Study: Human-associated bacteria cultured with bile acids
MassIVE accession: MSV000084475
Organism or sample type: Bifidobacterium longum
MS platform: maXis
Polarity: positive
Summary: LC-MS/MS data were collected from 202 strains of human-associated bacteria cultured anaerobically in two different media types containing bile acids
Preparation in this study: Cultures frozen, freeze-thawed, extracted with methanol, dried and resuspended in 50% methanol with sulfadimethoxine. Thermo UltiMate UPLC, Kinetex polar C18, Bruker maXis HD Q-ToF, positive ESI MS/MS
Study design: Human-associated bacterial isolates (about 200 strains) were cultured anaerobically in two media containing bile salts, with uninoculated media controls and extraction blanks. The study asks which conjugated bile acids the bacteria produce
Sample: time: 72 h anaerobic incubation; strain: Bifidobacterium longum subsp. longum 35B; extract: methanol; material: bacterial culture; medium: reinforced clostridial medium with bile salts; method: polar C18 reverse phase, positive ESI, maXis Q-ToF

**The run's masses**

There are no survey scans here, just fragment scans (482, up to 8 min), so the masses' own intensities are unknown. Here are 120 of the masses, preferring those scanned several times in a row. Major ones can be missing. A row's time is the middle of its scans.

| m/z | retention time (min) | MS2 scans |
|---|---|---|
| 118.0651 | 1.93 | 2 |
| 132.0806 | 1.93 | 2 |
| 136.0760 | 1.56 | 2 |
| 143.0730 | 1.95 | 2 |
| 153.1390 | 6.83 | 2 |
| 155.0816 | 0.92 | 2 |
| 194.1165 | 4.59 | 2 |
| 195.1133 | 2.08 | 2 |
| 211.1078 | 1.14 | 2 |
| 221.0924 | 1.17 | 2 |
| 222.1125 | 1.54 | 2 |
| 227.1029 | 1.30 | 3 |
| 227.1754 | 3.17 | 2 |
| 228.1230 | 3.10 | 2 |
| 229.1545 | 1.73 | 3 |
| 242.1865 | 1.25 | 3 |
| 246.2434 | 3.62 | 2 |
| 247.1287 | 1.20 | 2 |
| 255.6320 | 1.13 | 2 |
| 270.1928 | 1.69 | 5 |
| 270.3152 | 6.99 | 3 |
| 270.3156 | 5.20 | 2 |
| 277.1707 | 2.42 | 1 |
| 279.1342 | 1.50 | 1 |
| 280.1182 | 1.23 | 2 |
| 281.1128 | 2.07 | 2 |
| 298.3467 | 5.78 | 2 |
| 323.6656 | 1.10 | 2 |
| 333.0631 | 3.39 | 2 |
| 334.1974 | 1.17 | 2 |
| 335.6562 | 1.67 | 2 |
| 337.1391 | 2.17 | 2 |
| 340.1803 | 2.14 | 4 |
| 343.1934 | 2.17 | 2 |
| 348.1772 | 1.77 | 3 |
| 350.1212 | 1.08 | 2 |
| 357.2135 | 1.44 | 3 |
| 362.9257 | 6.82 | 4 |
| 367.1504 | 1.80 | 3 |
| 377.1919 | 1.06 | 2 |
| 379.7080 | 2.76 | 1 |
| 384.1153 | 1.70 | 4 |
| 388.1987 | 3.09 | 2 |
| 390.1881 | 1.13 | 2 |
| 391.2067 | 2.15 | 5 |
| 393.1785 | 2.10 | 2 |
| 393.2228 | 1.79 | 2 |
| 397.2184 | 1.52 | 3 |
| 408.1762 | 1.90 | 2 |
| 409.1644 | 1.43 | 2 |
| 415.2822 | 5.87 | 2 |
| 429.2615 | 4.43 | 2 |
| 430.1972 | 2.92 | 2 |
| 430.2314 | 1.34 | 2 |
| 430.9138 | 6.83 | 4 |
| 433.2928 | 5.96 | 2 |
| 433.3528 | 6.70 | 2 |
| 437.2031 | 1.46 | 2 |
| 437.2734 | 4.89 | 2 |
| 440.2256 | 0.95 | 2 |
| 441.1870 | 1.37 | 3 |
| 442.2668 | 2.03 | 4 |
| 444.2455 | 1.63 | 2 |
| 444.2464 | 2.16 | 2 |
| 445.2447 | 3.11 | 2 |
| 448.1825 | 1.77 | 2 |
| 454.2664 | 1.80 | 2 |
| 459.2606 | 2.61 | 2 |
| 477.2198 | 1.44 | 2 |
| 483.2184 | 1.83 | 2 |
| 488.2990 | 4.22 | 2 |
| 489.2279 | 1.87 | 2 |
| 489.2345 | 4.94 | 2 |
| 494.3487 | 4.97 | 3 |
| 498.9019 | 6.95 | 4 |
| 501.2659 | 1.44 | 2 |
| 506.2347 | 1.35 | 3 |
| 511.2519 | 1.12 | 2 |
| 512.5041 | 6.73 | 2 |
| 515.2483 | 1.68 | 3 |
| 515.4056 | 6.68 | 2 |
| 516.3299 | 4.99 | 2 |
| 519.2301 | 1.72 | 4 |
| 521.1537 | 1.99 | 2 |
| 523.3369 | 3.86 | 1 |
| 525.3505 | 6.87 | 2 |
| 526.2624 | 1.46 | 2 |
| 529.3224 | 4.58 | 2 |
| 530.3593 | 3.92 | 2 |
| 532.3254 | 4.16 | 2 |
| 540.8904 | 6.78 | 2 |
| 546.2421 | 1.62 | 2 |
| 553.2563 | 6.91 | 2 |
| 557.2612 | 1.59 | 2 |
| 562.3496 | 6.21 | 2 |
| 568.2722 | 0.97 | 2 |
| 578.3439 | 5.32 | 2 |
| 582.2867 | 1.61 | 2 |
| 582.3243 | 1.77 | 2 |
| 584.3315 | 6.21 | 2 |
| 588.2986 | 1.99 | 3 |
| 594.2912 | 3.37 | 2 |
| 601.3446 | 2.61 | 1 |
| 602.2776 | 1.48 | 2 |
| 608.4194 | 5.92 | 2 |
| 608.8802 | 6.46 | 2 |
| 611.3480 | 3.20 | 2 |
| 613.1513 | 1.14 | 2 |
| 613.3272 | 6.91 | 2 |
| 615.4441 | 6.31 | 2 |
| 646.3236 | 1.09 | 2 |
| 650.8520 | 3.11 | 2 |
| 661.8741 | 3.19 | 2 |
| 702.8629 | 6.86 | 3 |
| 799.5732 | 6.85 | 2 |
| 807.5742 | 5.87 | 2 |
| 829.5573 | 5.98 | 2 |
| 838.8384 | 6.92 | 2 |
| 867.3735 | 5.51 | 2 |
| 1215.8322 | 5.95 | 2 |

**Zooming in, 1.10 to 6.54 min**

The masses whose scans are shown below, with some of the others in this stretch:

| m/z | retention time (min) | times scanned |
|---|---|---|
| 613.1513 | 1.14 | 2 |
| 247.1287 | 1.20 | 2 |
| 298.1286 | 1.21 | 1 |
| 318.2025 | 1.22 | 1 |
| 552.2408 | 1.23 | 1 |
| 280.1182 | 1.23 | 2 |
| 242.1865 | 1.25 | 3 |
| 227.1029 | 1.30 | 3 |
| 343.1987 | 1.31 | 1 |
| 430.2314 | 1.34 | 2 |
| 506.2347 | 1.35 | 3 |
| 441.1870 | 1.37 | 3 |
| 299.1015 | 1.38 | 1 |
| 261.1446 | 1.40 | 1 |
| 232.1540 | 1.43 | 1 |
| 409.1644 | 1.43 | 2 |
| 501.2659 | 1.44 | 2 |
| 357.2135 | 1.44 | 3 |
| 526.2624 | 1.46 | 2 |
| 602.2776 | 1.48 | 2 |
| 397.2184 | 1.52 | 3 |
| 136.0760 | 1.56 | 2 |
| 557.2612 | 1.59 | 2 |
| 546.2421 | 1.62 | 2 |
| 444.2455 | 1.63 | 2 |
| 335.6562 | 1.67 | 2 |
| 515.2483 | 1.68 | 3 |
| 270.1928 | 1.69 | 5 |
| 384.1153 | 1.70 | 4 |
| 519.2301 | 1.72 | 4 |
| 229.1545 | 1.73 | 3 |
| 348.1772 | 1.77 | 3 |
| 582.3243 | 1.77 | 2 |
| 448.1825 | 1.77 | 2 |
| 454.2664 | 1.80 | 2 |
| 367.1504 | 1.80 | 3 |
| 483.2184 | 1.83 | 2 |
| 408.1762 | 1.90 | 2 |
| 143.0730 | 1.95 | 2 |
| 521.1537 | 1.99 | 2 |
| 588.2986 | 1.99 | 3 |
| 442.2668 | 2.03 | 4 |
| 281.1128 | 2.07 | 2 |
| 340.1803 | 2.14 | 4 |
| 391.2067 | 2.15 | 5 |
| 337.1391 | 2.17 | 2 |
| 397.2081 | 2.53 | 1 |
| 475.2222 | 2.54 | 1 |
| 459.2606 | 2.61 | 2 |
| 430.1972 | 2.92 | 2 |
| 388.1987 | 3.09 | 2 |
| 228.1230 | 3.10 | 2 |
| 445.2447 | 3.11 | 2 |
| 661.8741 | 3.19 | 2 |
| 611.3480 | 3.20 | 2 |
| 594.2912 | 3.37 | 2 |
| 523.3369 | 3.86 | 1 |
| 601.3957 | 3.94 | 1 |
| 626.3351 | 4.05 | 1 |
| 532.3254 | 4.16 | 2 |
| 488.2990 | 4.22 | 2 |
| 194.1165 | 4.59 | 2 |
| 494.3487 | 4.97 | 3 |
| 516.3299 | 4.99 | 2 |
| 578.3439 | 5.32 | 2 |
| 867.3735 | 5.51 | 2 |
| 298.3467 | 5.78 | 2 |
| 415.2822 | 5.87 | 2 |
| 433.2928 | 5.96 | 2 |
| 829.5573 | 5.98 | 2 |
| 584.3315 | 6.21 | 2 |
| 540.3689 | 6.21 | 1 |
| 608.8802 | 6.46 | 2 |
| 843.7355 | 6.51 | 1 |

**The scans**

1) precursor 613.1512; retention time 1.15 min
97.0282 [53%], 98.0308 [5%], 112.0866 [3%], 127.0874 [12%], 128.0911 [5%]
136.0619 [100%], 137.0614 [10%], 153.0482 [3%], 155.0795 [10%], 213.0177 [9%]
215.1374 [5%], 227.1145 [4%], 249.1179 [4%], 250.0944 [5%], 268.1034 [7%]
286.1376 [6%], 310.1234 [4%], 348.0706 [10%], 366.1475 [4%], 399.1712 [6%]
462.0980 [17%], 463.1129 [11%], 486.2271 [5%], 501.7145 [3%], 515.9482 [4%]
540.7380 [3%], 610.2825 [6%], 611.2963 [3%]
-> C20H26N10O11P+; most likely C20H25N10O11P as [M+H]+. No structure assigned.
Peaks:
- 136.0619 C5H6N5+
- 127.0874 C6H11N2O+
- 97.0282 C5H5O2+
Chance of each structure for C20H25N10O11P [M+H]+:
- Nc1nc2c(ncn2C2OC(COP(=O)(O)OC3C(CO)OC(n4cnc5c(N)ncnc54)C3O)C(O)C2O)c(=O)[nH]1, p=22%
- Nc1nc2c(ncn2C2OC(CO)C(O)C2OP(=O)(O)OCC2OC(n3cnc4c(N)ncnc43)C(O)C2O)c(=O)[nH]1, p=13%
- Nc1nc2c(ncn2C2OC(CO)C(OP(=O)(O)OCC3OC(n4cnc5c(N)ncnc54)C(O)C3O)C2O)c(=O)[nH]1, p=10%
- COOC1OC(n2cnc3c(N)ncnc32)C(O)C1OP(=O)(O)OCC1OC(n2cnc3c(N)ncnc32)C(O)C1O, p=4%
- N=C1N=C2C(N=CN2C2OC(CO)C(OP(=O)(O)OCC3OC(n4cnc5c(N)ncnc54)C(O)C3O)C2O)C(=O)N1, p=4%
- other, p=47%

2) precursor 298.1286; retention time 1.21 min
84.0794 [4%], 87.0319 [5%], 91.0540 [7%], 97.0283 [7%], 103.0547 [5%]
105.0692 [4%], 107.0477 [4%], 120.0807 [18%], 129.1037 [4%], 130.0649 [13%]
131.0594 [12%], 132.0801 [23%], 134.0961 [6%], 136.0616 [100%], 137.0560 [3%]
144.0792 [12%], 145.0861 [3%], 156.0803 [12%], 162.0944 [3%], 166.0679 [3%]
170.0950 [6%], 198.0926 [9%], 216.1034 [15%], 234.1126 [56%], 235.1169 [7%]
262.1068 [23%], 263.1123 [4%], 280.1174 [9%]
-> C14H20NO6+; most likely C14H19NO6 as [M+H]+. No structure assigned.
Peaks:
- 280.1174 C14H18NO5+ loss of H2O
- 262.1068 C14H16NO4+ loss of 2 H2O
- 234.1126 C13H16NO3+ loss of CH2O2 + H2O
- 156.0803 C11H10N+
- 134.0961 C9H12N+ loss of C5H8O6
- 132.0801 C9H10N+ loss of C5H10O6
- 130.0649 C9H8N+ loss of C5H12O6
- 120.0807 C8H10N+ loss of C6H10O6
- 105.0692 C8H9+ loss of C6H11NO6
- 103.0547 C8H7+ loss of C6H13NO6
- 97.0283 C5H5O2+
- 91.0540 C7H7+
Chance of each structure for C14H19NO6 [M+H]+:
- O=C(O)C(Cc1ccccc1)NCC1(O)OCC(O)C1O, p=38%
- O=CC(O)C(O)C(O)CNC(Cc1ccccc1)C(=O)O (in silico), p=3%
- other, p=59%

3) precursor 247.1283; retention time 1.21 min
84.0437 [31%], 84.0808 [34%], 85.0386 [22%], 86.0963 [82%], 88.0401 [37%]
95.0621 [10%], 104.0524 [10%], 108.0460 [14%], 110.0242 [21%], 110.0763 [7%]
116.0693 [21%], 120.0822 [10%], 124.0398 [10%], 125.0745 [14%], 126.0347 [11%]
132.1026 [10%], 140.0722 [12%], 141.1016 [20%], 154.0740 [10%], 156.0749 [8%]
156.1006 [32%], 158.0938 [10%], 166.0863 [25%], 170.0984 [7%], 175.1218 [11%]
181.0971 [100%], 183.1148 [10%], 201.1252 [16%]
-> Likely aspartylleucine, CC(C)CC(NC(=O)C(N)CC(=O)O)C(=O)O or a close isomer (C10H18N2O5, [M+H]+).
Peaks:
- 181.0971 C9H13N2O2+
- 166.0863 C9H12NO2+
- 154.0740 C7H10N2O2+•
- 141.1016 C7H13N2O+ loss of C3H6O4
- 132.1026 C6H14NO2+ loss of C4H5NO3
- 124.0398 C6H6NO2+
- 110.0242 C5H4NO2+
- 88.0401 C3H6NO2+ loss of C7H13NO3
- 86.0963 C5H12N+ loss of C5H7NO5
- 85.0386 C3H5N2O+ loss of C7H14O4
- 84.0808 C5H10N+ loss of C5H9NO5
- 84.0437 C4H6NO+ loss of C6H13NO4
Chance of each structure for C10H18N2O5 [M+H]+:
- aspartylleucine, CC(C)CC(NC(=O)C(N)CC(=O)O)C(=O)O, p=35%
- Asp-Ile, CCC(C)C(NC(=O)C(N)CC(=O)O)C(=O)O, p=4%
- other, p=61%

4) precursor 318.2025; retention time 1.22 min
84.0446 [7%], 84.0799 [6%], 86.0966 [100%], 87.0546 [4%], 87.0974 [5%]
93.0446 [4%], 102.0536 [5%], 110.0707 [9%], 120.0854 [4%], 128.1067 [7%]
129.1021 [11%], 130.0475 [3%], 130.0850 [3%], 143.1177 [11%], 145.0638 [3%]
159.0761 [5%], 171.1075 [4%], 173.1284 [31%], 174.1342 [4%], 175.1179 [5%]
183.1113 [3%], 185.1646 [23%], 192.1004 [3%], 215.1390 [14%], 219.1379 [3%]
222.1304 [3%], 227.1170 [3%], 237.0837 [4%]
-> C14H28N3O5+; most likely C14H27N3O5 as [M+H]+. No structure assigned.
Peaks:
- 215.1390 C10H19N2O3+ loss of C4H9NO2
- 185.1646 C10H21N2O+ loss of C4H7NO4
- 173.1284 C8H17N2O2+ loss of C6H11NO3
- 159.0761 C6H11N2O3+ loss of C8H17NO2
- 143.1177 C7H15N2O+ loss of C7H13NO4
- 129.1021 C6H13N2O+ loss of C8H15NO4
- 128.1067 C7H14NO+ loss of C7H14N2O4
- 110.0707 C5H8N3+
- 93.0446 C5H5N2+
- 87.0546 C3H7N2O+
- 86.0966 C5H12N+
- 84.0799 C5H10N+
- 84.0446 C4H6NO+
Chance of each structure for C14H27N3O5 [M+H]+:
- Val-Leu-Ser, CC(C)CC(NC(=O)C(N)C(C)C)C(=O)NC(CO)C(=O)O, p=7%
- Leu-Ser-Val, CC(C)CC(N)C(=O)NC(CO)C(=O)NC(C(=O)O)C(C)C, p=4%
- Ser-Leu-Val, CC(C)CC(NC(=O)C(N)CO)C(=O)NC(C(=O)O)C(C)C, p=4%
- Val-Ile-Ser, CCC(C)C(NC(=O)C(N)C(C)C)C(=O)NC(CO)C(=O)O, p=3%
- other, p=82%

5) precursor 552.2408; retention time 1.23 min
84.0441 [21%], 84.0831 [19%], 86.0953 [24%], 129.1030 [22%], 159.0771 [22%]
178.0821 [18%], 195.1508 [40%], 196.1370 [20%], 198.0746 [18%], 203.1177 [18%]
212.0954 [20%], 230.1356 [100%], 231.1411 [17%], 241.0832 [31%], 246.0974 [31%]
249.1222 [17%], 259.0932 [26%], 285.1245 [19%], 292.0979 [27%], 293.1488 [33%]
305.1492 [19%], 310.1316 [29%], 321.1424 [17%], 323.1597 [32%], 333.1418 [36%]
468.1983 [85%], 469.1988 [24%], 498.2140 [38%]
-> Ion formula probably C22H38N3O13+. A better scan would help confirm this.
Peaks:
- 468.1983 C21H30N3O9+
- 333.1418 C14H23NO8+•
- 323.1597 C16H23N2O5+
- 293.1488 C15H21N2O4+
- 285.1245 C16H17N2O3+
- 259.0932 C10H15N2O6+
- 249.1222 C13H17N2O3+
- 246.0974 C10H16NO6+
- 241.0832 C10H13N2O5+
- 212.0954 C13H12N2O+•
- 203.1177 C12H15N2O+
- 178.0821 C5H12N3O4+
- 159.0771 C6H11N2O3+
- 129.1030 C6H13N2O+
- 84.0441 C4H6NO+

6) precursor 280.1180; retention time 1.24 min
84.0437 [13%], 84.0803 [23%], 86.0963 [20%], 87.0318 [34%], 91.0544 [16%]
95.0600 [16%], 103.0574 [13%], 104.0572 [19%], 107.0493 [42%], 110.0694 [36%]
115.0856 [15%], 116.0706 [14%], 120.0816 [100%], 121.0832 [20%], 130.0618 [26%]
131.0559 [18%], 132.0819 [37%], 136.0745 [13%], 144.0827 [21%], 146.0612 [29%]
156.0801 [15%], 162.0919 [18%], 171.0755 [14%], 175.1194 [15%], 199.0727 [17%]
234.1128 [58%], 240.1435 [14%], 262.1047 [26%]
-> Appears at about the same time as scan 2, and the two masses fit one molecule, C14H19NO6, as [M+H]+ there and [M+H-H2O]+ here. So this ion is probably C14H18NO5+.

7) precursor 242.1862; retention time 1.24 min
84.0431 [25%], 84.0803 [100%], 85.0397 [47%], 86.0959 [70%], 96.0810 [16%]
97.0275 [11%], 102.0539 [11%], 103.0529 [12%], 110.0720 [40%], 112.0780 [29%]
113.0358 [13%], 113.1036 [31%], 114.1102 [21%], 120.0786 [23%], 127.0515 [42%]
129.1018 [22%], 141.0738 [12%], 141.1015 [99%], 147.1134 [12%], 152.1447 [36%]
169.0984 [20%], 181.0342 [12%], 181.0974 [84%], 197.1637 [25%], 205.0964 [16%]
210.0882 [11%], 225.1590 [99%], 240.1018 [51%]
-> Ion formula probably C12H24N3O2+.
Peaks:
- 225.1590 C12H21N2O2+ loss of NH3
- 197.1637 C11H21N2O+ loss of CH3NO
- 147.1134 C6H15N2O2+ loss of C6H9N
- 141.1015 C7H13N2O+ loss of C5H11NO
- 129.1018 C6H13N2O+ loss of C6H11NO
- 110.0720 C5H8N3+ loss of C7H16O2
- 97.0275 C5H5O2+ loss of C7H19N3
- 96.0810 C6H10N+ loss of C6H14N2O2
- 86.0959 C5H12N+ loss of C7H12N2O2
- 85.0397 C3H5N2O+ loss of C9H19NO
- 84.0803 C5H10N+ loss of C7H14N2O2
Chance of each structure for C12H25N3O3 [M+H-H2O]+:
- H-Lys-Leu-OH, CC(C)CC(NC(=O)C(N)CCCCN)C(=O)O, p=23%
- other, p=77%

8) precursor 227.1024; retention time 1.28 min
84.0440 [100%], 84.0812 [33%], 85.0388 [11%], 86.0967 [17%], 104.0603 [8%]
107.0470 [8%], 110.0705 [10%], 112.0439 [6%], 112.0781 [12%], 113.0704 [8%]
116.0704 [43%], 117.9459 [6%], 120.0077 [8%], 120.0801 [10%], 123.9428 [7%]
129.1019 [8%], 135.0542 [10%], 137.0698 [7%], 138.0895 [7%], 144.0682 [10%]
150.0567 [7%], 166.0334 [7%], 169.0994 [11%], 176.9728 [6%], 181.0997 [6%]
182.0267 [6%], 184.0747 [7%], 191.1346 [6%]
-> C10H15N2O4+; most likely C10H14N2O4 as [M+H]+. No structure assigned.
Peaks:
- 144.0682 C9H8N2+•
- 129.1019 C6H13N2O+ loss of C4H2O3
- 120.0801 C8H10N+ loss of C2H5NO4
- 116.0704 C5H10NO2+ loss of C5H5NO2
- 113.0704 C5H9N2O+ loss of C5H6O3
- 86.0967 C5H12N+ loss of C5H3NO4
- 85.0388 C3H5N2O+ loss of C7H10O3
- 84.0812 C5H10N+ loss of C5H5NO4
- 84.0440 C4H6NO+ loss of C6H9NO3

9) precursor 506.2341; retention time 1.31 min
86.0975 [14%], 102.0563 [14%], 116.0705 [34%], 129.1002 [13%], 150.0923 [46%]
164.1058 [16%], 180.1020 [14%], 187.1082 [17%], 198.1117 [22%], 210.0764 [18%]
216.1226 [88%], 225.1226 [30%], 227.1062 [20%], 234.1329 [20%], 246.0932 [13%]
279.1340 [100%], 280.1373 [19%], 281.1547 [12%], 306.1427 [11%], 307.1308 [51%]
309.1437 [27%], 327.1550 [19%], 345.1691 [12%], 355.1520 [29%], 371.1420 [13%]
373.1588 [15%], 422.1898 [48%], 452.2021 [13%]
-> C21H36N3O11+; most likely C21H35N3O11 as [M+H]+. No structure assigned.
Peaks:
- 452.2021 C21H30N3O8+ loss of 3 H2O
- 373.1588 C16H25N2O8+ loss of C5H11NO3
- 355.1520 C19H21N3O4+•
- 345.1691 C20H25O5+
- 327.1550 C15H23N2O6+ loss of C6H13NO5
- 309.1437 C15H21N2O5+ loss of C6H15NO6
- 281.1547 C19H21O2+
- 279.1340 C14H19N2O4+
- 246.0932 C5H16N3O8+
- 234.1329 C10H20NO5+
- 227.1062 C15H15O2+
- 225.1226 C11H17N2O3+
- 216.1226 C10H18NO4+
- 210.0764 C10H12NO4+
- 198.1117 C10H16NO3+
- 187.1082 C8H15N2O3+
- 180.1020 C10H14NO2+
- 150.0923 C9H12NO+
- 116.0705 C5H10NO2+
Chance of each structure for C21H35N3O11 [M+H]+:
- CC(C)C(NCC(=O)C(O)C(O)C(O)CO)C(=O)NC(CCC(=O)O)C(=O)N1CCCC1C(=O)O (in silico), p=13%
- other, p=87%

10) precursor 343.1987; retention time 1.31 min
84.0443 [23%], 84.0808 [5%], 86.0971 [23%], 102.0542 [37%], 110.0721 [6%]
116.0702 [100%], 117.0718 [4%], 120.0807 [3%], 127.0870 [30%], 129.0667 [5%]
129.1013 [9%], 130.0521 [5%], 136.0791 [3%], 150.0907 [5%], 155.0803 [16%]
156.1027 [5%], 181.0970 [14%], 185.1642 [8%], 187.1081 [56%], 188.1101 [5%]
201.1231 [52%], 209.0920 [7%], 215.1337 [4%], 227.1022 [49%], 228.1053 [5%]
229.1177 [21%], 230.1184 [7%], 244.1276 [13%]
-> C15H27N4O5+; most likely C15H26N4O5 as [M+H]+. No structure assigned.
Peaks:
- 229.1177 C10H17N2O4+ loss of C5H10N2O
- 227.1022 C10H15N2O4+ loss of C5H12N2O
- 209.0920 C10H13N2O3+ loss of C5H14N2O2
- 201.1231 C9H17N2O3+ loss of C6H10N2O2
- 187.1081 C8H15N2O3+ loss of C7H12N2O2
- 185.1642 C10H21N2O+ loss of C5H6N2O4
- 181.0970 C9H13N2O2+ loss of C6H14N2O3
- 156.1027 C8H14NO2+ loss of C7H13N3O3
- 150.0907 C9H12NO+ loss of C6H15N3O4
- 129.1013 C6H13N2O+
- 129.0667 C5H9N2O2+
- 127.0870 C6H11N2O+
- 116.0702 C5H10NO2+
- 110.0721 C5H8N3+
- 102.0542 C4H8NO2+
- 86.0971 C5H12N+
- 84.0808 C5H10N+
- 84.0443 C4H6NO+

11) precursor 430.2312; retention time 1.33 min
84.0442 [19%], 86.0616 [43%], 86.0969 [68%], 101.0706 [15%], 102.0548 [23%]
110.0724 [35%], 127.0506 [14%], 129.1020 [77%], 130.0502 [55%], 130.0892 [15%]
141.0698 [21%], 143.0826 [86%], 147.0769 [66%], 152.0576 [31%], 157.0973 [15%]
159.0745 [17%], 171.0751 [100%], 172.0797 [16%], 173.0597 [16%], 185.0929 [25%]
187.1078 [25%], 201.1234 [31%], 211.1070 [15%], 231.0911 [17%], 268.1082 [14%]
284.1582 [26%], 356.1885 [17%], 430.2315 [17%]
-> C18H32N5O7+; most likely C18H31N5O7 as [M+H]+. No structure assigned. A better scan would help confirm this.
Peaks:
- 430.2315 C18H32N5O7+ (precursor)
- 268.1082 C15H14N3O2+
- 231.0911 C16H11N2+
- 211.1070 C10H15N2O3+
- 201.1234 C9H17N2O3+
- 187.1078 C8H15N2O3+
- 185.0929 C8H13N2O3+
- 173.0597 C11H9O2+
- 171.0751 C5H9N5O2+•
- 157.0973 C7H13N2O2+
- 152.0576 C7H8N2O2+•
- 147.0769 C5H11N2O3+
- 141.0698 C11H9+
- 130.0502 C5H8NO3+
- 129.1020 C6H13N2O+
- 127.0506 C5H7N2O2+
- 102.0548 C4H8NO2+
- 101.0706 C4H9N2O+
- 86.0969 C5H12N+
- 84.0442 C4H6NO+

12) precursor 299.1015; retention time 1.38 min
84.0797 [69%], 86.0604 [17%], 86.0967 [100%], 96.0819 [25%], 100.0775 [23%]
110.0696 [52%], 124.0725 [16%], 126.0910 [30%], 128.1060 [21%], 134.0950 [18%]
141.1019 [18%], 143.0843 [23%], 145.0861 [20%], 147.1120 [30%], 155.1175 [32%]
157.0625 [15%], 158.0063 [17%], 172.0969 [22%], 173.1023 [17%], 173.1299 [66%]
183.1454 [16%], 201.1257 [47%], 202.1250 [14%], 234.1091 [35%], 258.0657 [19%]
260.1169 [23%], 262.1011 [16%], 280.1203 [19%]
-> Neutral losses: H3PO4 to 201.1257. Fragments with one fitting formula: 173.1023 C6H13N4O2+, 147.1120 C6H15N2O2+, 145.0861 C7H13O3+, 86.0967 C5H12N+, 86.0604 C4H8NO+. Formula: undetermined. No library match.

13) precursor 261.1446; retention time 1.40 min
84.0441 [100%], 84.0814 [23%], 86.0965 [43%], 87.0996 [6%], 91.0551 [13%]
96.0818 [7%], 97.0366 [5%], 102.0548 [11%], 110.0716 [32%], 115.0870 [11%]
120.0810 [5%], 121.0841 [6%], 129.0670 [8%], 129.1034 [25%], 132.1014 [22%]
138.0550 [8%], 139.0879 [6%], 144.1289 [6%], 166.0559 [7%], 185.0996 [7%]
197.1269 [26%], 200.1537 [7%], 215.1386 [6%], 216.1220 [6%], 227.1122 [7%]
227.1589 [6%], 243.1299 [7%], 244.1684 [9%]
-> C11H21N2O5+; most likely C11H20N2O5 as [M+H]+. No structure assigned.
Peaks:
- 216.1220 C10H18NO4+ loss of CH3NO
- 215.1386 C10H19N2O3+ loss of CH2O2
- 138.0550 C7H8NO2+
- 132.1014 C6H14NO2+ loss of C5H7NO3
- 120.0810 C8H10N+
- 115.0870 C5H11N2O+ loss of C6H10O4
- 102.0548 C4H8NO2+ loss of C7H13NO3
- 91.0551 C7H7+
- 86.0965 C5H12N+ loss of C6H9NO5
- 84.0814 C5H10N+ loss of C6H11NO5
- 84.0441 C4H6NO+ loss of C7H15NO4
Chance of each structure for C11H20N2O5 [M+H]+:
- Glu-Leu, CC(C)CC(NC(=O)C(N)CCC(=O)O)C(=O)O, p=21%
- gamma-Glu-Ile, CCC(C)C(NC(=O)CCC(N)C(=O)O)C(=O)O, p=4%
- gamma-Glutamylleucine, CC(C)CC(NC(=O)CCC(N)C(=O)O)C(=O)O, p=4%
- glutamylisoleucine, CCC(C)C(NC(=O)C(N)CCC(=O)O)C(=O)O, p=3%
- other, p=68%

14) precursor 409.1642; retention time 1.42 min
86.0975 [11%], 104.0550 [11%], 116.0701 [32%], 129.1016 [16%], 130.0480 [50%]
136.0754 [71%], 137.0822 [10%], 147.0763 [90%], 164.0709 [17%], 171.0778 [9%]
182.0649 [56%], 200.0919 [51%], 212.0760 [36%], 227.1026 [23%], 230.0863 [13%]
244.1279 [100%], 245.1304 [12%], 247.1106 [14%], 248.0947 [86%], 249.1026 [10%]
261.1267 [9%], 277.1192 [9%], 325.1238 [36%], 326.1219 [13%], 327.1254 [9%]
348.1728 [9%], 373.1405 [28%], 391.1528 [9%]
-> Neutral losses: C6H10O5 to 247.1106. Fragments with one fitting formula: 147.0763 C5H11N2O3+, 116.0701 C5H10NO2+. Formula: undetermined. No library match.

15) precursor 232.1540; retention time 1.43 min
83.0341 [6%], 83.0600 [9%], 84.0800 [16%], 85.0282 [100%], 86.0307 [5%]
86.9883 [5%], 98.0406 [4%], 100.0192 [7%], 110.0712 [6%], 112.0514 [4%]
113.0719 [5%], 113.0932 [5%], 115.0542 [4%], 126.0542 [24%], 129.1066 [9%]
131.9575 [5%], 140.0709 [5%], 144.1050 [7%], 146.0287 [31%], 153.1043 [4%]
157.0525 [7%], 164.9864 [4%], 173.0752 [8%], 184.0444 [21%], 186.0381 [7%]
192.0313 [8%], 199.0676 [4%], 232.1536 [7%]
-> The ion is C11H22NO4+.
Peaks:
- 232.1536 C11H22NO4+ (precursor)
- 126.0542 C6H8NO2+
- 115.0542 C9H7+
- 85.0282 C4H5O2+ loss of C7H17NO2
- 84.0800 C5H10N+ loss of C6H12O4

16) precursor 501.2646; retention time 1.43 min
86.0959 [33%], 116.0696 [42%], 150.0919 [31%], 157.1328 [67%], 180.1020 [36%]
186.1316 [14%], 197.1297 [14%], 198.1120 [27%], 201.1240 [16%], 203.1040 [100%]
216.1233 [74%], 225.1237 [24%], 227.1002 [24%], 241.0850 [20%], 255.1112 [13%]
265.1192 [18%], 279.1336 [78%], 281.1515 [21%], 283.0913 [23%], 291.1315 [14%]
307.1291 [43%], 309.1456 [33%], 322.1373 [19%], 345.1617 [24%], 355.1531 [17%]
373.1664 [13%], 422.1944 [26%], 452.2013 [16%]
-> C21H37N6O8+; most likely C21H36N6O8 as [M+H]+. No structure assigned.
Peaks:
- 422.1944 C20H28N3O7+
- 355.1531 C19H21N3O4+•
- 309.1456 C15H21N2O5+ loss of C6H16N4O3
- 307.1291 C15H19N2O5+ loss of C6H18N4O3
- 283.0913 C12H15N2O6+
- 279.1336 C14H19N2O4+
- 241.0850 C15H13O3+
- 225.1237 C11H17N2O3+
- 203.1040 C9H11N6+
- 201.1240 C9H17N2O3+
- 198.1120 C10H16NO3+
- 180.1020 C10H14NO2+
- 157.1328 C8H17N2O+
- 150.0919 C9H12NO+
- 116.0696 C5H10NO2+
- 86.0959 C5H12N+

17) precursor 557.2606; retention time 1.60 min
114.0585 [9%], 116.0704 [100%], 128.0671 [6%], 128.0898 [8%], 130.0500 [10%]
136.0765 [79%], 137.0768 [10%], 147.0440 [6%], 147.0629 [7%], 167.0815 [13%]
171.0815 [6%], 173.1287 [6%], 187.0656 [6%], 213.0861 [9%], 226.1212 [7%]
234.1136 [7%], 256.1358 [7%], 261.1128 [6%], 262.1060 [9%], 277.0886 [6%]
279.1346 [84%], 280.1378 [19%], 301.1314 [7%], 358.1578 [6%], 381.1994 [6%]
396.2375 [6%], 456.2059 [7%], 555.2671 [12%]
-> The ion is C28H37N4O8+.
Peaks:
- 381.1994 C14H29N4O8+ loss of C14H8
- 279.1346 C14H19N2O4+
- 234.1136 C13H16NO3+
- 213.0861 C9H13N2O4+
- 173.1287 C8H17N2O2+
- 167.0815 C8H11N2O2+
- 147.0440 C9H7O2+
- 136.0765 C8H10NO+
- 130.0500 C5H8NO3+
- 116.0704 C5H10NO2+

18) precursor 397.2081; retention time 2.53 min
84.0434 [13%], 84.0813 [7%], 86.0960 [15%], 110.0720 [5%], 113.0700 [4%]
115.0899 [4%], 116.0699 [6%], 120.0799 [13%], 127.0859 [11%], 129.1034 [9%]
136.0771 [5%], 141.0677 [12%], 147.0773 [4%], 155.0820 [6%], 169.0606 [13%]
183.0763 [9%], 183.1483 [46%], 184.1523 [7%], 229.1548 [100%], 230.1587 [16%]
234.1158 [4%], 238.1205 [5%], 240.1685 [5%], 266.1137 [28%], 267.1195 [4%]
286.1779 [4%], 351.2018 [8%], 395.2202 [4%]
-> C18H29N4O6+; most likely C18H28N4O6 as [M+H]+. No structure assigned.
Peaks:
- 351.2018 C17H27N4O4+ loss of CH2O2
- 266.1137 C12H16N3O4+ loss of C6H13NO2
- 229.1548 C11H21N2O3+ loss of C7H8N2O3
- 183.1483 C10H19N2O+
- 183.0763 C8H11N2O3+
- 169.0606 C7H9N2O3+
- 155.0820 C7H11N2O2+
- 147.0773 C5H11N2O3+
- 127.0859 C6H11N2O+
- 120.0799 C8H10N+
- 116.0699 C5H10NO2+
- 113.0700 C5H9N2O+
- 110.0720 C5H8N3+
- 86.0960 C5H12N+
- 84.0813 C5H10N+
Chance of each structure for C18H28N4O6 [M+H]+:
- CCC(C)C(NC(=O)C1CCCN1C(=O)CNC(=O)C1CCC(=O)N1)C(=O)O (in silico), p=12%
- CC(C)CC(NC(=O)C1CCCN1C(=O)CNC(=O)C1CCC(=O)N1)C(=O)O (in silico), p=6%
- other, p=82%

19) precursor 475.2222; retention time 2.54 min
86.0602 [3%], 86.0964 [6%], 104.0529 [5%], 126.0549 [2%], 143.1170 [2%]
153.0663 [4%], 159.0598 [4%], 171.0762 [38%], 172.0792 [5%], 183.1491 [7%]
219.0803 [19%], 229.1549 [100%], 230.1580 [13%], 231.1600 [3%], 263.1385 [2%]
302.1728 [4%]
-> C20H35N4O7S+; most likely C20H34N4O7S as [M+H]+. No structure assigned.
Peaks:
- 229.1549 C11H21N2O3+
- 183.1491 C10H19N2O+
- 171.0762 C7H11N2O3+
- 104.0529 C4H10NS+
- 86.0964 C5H12N+
Chance of each structure for C20H34N4O7S [M+H]+:
- CCC(C)C(NC(=O)C1CCCN1C(=O)C(CCSC)NC(=O)C(N)CC(=O)O)C(=O)O (in silico), p=12%
- CSCCC(NC(=O)C(N)CC(=O)O)C(=O)N1CCCC1C(=O)NC(CC(C)C)C(=O)O (in silico), p=4%
- other, p=84%

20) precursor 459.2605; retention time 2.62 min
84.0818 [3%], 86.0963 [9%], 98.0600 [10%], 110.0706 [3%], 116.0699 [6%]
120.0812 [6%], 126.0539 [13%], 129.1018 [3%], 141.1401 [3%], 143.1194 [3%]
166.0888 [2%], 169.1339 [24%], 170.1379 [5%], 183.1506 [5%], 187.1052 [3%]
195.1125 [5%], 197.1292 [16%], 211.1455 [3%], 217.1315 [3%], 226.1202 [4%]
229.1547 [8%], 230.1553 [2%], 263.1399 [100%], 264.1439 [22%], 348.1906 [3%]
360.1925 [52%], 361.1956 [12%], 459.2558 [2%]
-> C24H35N4O5+; most likely C24H34N4O5 as [M+H]+. No structure assigned.
Peaks:
- 459.2558 C24H35N4O5+ (precursor)
- 360.1925 C19H26N3O4+ loss of C5H9NO
- 263.1399 C14H19N2O3+ loss of C10H16N2O2
- 229.1547 C11H21N2O3+
- 197.1292 C10H17N2O2+
- 195.1125 C10H15N2O2+
- 169.1339 C9H17N2O+
- 120.0812 C8H10N+
- 116.0699 C5H10NO2+
- 98.0600 C5H8NO+
- 86.0963 C5H12N+
Chance of each structure for C24H34N4O5 [M+H]+:
- CC(C)C(N)C(=O)N1CCCC1C(=O)N1CCCC1C(=O)NC(Cc1ccccc1)C(=O)O (in silico), p=23%
- other, p=77%

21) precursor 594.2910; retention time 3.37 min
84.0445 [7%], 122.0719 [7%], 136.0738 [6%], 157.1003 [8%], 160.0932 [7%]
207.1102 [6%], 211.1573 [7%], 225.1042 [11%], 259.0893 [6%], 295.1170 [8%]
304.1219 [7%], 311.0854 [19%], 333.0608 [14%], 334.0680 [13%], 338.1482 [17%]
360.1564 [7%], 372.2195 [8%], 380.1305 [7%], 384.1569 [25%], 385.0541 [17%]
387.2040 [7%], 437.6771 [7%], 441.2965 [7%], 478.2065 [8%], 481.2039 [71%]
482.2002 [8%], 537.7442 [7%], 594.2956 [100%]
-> Fragments with one fitting formula: 157.1003 C12H13+, 84.0445 C4H6NO+. Formula: undetermined. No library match.

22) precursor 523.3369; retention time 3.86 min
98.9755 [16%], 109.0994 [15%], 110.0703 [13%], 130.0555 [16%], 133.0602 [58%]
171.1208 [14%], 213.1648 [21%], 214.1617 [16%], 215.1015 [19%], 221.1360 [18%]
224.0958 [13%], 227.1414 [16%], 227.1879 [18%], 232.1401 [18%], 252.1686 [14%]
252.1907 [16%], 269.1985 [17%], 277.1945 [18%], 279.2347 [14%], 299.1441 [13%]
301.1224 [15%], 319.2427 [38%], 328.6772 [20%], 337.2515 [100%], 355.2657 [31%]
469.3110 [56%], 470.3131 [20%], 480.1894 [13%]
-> The ion is C28H47N2O7+.

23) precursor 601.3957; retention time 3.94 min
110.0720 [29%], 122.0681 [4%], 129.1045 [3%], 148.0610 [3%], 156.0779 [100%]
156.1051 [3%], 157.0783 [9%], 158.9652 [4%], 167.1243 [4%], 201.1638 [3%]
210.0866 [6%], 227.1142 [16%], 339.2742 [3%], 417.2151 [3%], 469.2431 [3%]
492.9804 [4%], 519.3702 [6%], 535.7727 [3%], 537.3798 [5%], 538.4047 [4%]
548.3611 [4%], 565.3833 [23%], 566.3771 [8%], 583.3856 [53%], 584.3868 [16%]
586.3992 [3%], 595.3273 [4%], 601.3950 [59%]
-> C33H53N4O6+; most likely C33H52N4O6 as [M+H]+. No structure assigned.
Peaks:
- 601.3950 C33H53N4O6+ (precursor)
- 583.3856 C33H51N4O5+ loss of H2O
- 537.3798 C32H49N4O3+ loss of CH2O2 + H2O
- 227.1142 C9H15N4O3+
- 210.0866 C9H12N3O3+
- 110.0720 C5H8N3+

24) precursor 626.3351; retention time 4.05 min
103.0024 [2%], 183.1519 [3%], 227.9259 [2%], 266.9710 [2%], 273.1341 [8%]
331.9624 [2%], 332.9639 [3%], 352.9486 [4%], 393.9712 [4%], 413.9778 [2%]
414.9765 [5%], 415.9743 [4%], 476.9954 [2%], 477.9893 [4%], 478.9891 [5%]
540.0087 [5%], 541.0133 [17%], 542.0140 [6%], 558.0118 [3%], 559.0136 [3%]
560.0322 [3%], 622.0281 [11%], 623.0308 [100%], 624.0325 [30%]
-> Ion formula probably C31H44N7O7+. Much of the strong signal is not assigned to this ion.

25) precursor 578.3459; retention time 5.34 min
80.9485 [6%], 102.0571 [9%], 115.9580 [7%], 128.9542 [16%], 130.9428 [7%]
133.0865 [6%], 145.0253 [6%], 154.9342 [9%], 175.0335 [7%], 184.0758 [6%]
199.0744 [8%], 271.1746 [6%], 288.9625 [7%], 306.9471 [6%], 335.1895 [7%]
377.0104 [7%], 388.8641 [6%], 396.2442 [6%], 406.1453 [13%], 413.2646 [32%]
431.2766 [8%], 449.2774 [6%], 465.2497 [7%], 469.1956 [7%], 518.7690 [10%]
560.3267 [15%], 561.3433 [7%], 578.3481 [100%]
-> The ion is C33H49NNaO6+. This ion alone may not settle the call.

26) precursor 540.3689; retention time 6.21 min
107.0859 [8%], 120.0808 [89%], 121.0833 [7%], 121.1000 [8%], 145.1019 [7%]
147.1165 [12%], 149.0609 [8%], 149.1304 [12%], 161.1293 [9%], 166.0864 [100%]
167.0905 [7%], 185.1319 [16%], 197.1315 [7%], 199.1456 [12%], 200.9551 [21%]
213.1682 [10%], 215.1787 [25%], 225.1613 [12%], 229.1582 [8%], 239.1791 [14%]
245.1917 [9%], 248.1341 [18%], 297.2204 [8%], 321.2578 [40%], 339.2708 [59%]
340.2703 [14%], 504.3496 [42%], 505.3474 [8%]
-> [M+H]+, C33H49NO5, CC(CCC(=O)NC(Cc1ccccc1)C(=O)O)C1CCC2C3CCC4CC(O)CCC4(C)C3CC(O)C12C, Phe-DCA [level 2] Alternative with the same formula: Phenylalanine conjugated chenodeoxycholic acid (CC(CCC(=O)NC(Cc1ccccc1)C(=O)O)C1CCC2C3C(O)CC4CC(O)CCC4(C)C3CCC12C).
Peaks:
- 504.3496 C33H46NO3+ loss of 2 H2O
- 321.2578 C24H33+
- 297.2204 C21H29O+
- 239.1791 C18H23+
- 229.1582 C16H21O+
- 215.1787 C16H23+
- 185.1319 C14H17+
- 166.0864 C9H12NO2+
- 147.1165 C11H15+
- 145.1019 C11H13+
- 120.0808 C8H10N+
- 107.0859 C8H11+

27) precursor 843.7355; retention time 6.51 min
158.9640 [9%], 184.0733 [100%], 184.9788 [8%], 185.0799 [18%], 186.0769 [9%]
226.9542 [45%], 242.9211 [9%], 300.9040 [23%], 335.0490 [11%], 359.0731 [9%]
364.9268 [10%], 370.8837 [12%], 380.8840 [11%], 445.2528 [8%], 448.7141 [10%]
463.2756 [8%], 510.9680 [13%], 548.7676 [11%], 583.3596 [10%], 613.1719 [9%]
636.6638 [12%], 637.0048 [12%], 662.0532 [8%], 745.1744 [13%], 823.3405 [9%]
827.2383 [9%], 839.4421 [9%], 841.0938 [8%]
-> Fragments are those of a sphingomyelin. Mass fits SM 44:1;O2, C49H99N2O6P, as [M+H]+. Only the total of carbons and double bonds is known.
Peaks:
- 636.6638 C42H86NO2+
- 184.0733 C5H15NO4P+

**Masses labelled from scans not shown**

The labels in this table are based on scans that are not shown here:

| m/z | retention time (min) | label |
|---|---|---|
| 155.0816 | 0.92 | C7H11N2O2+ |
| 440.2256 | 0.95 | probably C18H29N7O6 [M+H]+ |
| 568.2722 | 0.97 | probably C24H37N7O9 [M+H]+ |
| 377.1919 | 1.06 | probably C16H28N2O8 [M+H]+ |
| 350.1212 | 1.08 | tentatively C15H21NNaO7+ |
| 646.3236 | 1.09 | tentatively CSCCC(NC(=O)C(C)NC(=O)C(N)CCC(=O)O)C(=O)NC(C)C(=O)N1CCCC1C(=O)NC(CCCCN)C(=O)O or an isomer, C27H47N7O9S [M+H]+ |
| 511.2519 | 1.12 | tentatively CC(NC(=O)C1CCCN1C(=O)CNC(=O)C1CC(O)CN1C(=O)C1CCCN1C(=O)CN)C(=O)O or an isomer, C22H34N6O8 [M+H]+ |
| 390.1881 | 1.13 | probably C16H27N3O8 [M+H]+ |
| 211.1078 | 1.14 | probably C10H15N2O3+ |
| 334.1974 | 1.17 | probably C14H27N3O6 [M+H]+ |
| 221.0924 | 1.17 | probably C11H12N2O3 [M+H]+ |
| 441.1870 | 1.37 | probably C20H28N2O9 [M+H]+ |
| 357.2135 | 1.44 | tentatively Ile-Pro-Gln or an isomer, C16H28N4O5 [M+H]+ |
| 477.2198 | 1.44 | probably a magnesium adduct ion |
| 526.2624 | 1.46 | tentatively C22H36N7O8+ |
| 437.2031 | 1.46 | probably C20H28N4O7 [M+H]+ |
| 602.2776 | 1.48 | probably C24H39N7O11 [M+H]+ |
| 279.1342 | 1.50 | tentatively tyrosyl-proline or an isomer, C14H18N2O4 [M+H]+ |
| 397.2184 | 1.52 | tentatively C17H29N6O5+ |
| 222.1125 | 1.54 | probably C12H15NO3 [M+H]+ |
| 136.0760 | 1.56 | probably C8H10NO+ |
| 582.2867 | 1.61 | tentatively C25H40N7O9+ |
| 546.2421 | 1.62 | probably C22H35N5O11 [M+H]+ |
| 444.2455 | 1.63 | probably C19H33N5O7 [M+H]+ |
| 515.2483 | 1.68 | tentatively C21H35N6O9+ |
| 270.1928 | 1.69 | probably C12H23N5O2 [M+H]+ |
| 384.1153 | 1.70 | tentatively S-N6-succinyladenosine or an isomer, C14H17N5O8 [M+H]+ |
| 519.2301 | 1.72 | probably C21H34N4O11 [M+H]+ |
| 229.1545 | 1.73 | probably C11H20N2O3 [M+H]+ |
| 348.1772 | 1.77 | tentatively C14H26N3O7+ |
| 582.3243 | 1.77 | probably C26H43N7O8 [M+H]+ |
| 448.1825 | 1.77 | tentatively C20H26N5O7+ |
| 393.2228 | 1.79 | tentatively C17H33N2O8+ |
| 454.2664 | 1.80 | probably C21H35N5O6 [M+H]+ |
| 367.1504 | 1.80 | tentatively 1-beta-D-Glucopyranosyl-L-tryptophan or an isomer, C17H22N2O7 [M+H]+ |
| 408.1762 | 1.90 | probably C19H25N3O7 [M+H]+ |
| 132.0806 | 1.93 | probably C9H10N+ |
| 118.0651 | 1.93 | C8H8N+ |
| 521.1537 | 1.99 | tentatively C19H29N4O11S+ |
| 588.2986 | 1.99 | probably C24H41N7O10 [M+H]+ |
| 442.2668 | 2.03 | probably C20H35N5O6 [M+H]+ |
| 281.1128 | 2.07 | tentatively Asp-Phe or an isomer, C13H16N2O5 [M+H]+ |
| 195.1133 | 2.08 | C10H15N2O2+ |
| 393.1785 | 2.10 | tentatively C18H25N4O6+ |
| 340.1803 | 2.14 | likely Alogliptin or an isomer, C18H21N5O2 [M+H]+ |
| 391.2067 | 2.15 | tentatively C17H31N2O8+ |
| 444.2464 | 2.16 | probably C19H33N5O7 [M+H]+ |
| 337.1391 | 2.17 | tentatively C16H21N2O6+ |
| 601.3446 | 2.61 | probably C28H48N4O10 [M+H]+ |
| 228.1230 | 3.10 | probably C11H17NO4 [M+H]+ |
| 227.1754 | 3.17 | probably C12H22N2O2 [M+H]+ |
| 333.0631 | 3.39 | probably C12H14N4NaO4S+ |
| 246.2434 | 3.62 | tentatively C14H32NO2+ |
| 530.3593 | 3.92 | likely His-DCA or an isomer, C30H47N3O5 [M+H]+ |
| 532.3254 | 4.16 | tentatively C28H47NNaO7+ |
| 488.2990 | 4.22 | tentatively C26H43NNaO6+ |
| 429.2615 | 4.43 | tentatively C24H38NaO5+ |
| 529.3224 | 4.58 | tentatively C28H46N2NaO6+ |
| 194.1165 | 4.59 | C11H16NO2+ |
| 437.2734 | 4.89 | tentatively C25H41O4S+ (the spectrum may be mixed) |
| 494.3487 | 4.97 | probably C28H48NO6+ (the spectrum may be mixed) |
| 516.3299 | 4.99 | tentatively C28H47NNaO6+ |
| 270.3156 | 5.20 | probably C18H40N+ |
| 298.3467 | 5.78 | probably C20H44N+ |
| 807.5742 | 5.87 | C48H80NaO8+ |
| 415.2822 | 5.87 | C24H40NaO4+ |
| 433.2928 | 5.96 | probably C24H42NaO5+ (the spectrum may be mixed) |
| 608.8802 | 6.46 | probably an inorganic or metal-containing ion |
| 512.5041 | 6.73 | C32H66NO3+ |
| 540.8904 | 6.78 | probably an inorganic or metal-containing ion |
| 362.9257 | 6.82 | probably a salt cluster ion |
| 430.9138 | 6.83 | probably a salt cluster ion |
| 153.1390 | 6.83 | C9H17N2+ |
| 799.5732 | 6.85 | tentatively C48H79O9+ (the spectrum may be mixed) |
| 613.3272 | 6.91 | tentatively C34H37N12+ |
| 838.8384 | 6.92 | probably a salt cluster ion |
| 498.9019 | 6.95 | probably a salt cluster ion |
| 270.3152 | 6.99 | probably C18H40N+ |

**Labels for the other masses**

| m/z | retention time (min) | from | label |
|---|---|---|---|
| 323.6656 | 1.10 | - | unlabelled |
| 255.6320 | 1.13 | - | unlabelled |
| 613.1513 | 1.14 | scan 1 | probably C20H25N10O11P [M+H]+ |
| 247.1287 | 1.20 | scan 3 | likely aspartylleucine or an isomer, C10H18N2O5 [M+H]+ |
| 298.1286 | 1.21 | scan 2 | probably C14H19NO6 [M+H]+ |
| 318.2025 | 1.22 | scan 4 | probably C14H27N3O5 [M+H]+ |
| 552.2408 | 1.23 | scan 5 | tentatively C22H38N3O13+ |
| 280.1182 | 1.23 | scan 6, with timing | probably [M+H-H2O]+ of the molecule that gives 298.1286 (C14H19NO6) |
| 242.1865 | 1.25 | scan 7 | tentatively C12H24N3O2+ |
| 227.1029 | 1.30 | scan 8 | probably C10H14N2O4 [M+H]+ |
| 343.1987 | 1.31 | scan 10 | probably C15H26N4O5 [M+H]+ |
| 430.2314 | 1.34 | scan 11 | probably C18H31N5O7 [M+H]+ |
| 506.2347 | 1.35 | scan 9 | probably C21H35N3O11 [M+H]+ |
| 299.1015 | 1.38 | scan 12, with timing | probably [M+K]+ of the molecule that gives 261.1446 (C11H20N2O5) |
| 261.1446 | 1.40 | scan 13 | probably C11H20N2O5 [M+H]+ |
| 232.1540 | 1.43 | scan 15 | C11H22NO4+ |
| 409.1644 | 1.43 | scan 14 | unlabelled |
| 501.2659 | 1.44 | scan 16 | probably C21H36N6O8 [M+H]+ |
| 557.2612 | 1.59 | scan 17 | C28H37N4O8+ |
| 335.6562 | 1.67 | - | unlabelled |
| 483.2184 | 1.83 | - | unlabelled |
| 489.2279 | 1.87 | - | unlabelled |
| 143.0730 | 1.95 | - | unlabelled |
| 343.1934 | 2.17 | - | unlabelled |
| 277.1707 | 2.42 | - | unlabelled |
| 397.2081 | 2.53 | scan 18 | probably C18H28N4O6 [M+H]+ |
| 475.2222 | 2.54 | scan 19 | probably C20H34N4O7S [M+H]+ |
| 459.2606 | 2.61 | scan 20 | probably C24H34N4O5 [M+H]+ |
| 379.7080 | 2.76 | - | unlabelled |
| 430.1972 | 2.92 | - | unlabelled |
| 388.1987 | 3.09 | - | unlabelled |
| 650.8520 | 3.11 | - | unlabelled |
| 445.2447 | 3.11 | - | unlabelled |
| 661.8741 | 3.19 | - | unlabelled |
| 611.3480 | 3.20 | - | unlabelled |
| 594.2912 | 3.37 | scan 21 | unlabelled |
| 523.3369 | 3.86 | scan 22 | probably C28H47N2O7+ |
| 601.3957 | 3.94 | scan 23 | probably C33H52N4O6 [M+H]+ |
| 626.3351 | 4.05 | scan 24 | tentatively C31H44N7O7+ (the spectrum may be mixed) |
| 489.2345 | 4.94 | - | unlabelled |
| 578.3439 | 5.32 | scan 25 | probably C33H49NNaO6+ |
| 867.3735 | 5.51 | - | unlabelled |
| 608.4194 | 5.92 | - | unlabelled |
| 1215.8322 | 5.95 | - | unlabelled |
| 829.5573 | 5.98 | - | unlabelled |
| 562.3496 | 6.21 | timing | probably [M+Na]+ of the molecule that gives 540.3689 (putatively Phe-DCA or an isomer) |
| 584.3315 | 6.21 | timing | probably [M+2Na-H]+ of the molecule that gives 540.3689 (putatively Phe-DCA or an isomer) |
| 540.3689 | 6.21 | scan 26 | putatively Phe-DCA or an isomer, C33H49NO5 [M+H]+ |
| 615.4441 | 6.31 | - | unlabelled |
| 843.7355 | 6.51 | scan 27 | SM 44:1;O2, C49H99N2O6P [M+H]+ |
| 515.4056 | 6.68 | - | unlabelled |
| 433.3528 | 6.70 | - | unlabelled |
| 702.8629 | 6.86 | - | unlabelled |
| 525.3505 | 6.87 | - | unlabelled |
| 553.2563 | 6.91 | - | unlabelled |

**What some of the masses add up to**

- At 1.21 min, 2 masses probably come from one molecule, C14H19NO6: 298.1286 [M+H]+ and 280.1182 [M+H-H2O]+.
- At 1.40 min, 2 masses probably come from one molecule, C11H20N2O5: 261.1446 [M+H]+ and 299.1015 [M+K]+.
- At 6.21 min, 3 masses probably come from one molecule, putatively Phe-DCA or an isomer (C33H49NO5): 540.3689 [M+H]+, 562.3496 [M+Na]+ and 584.3315 [M+2Na-H]+.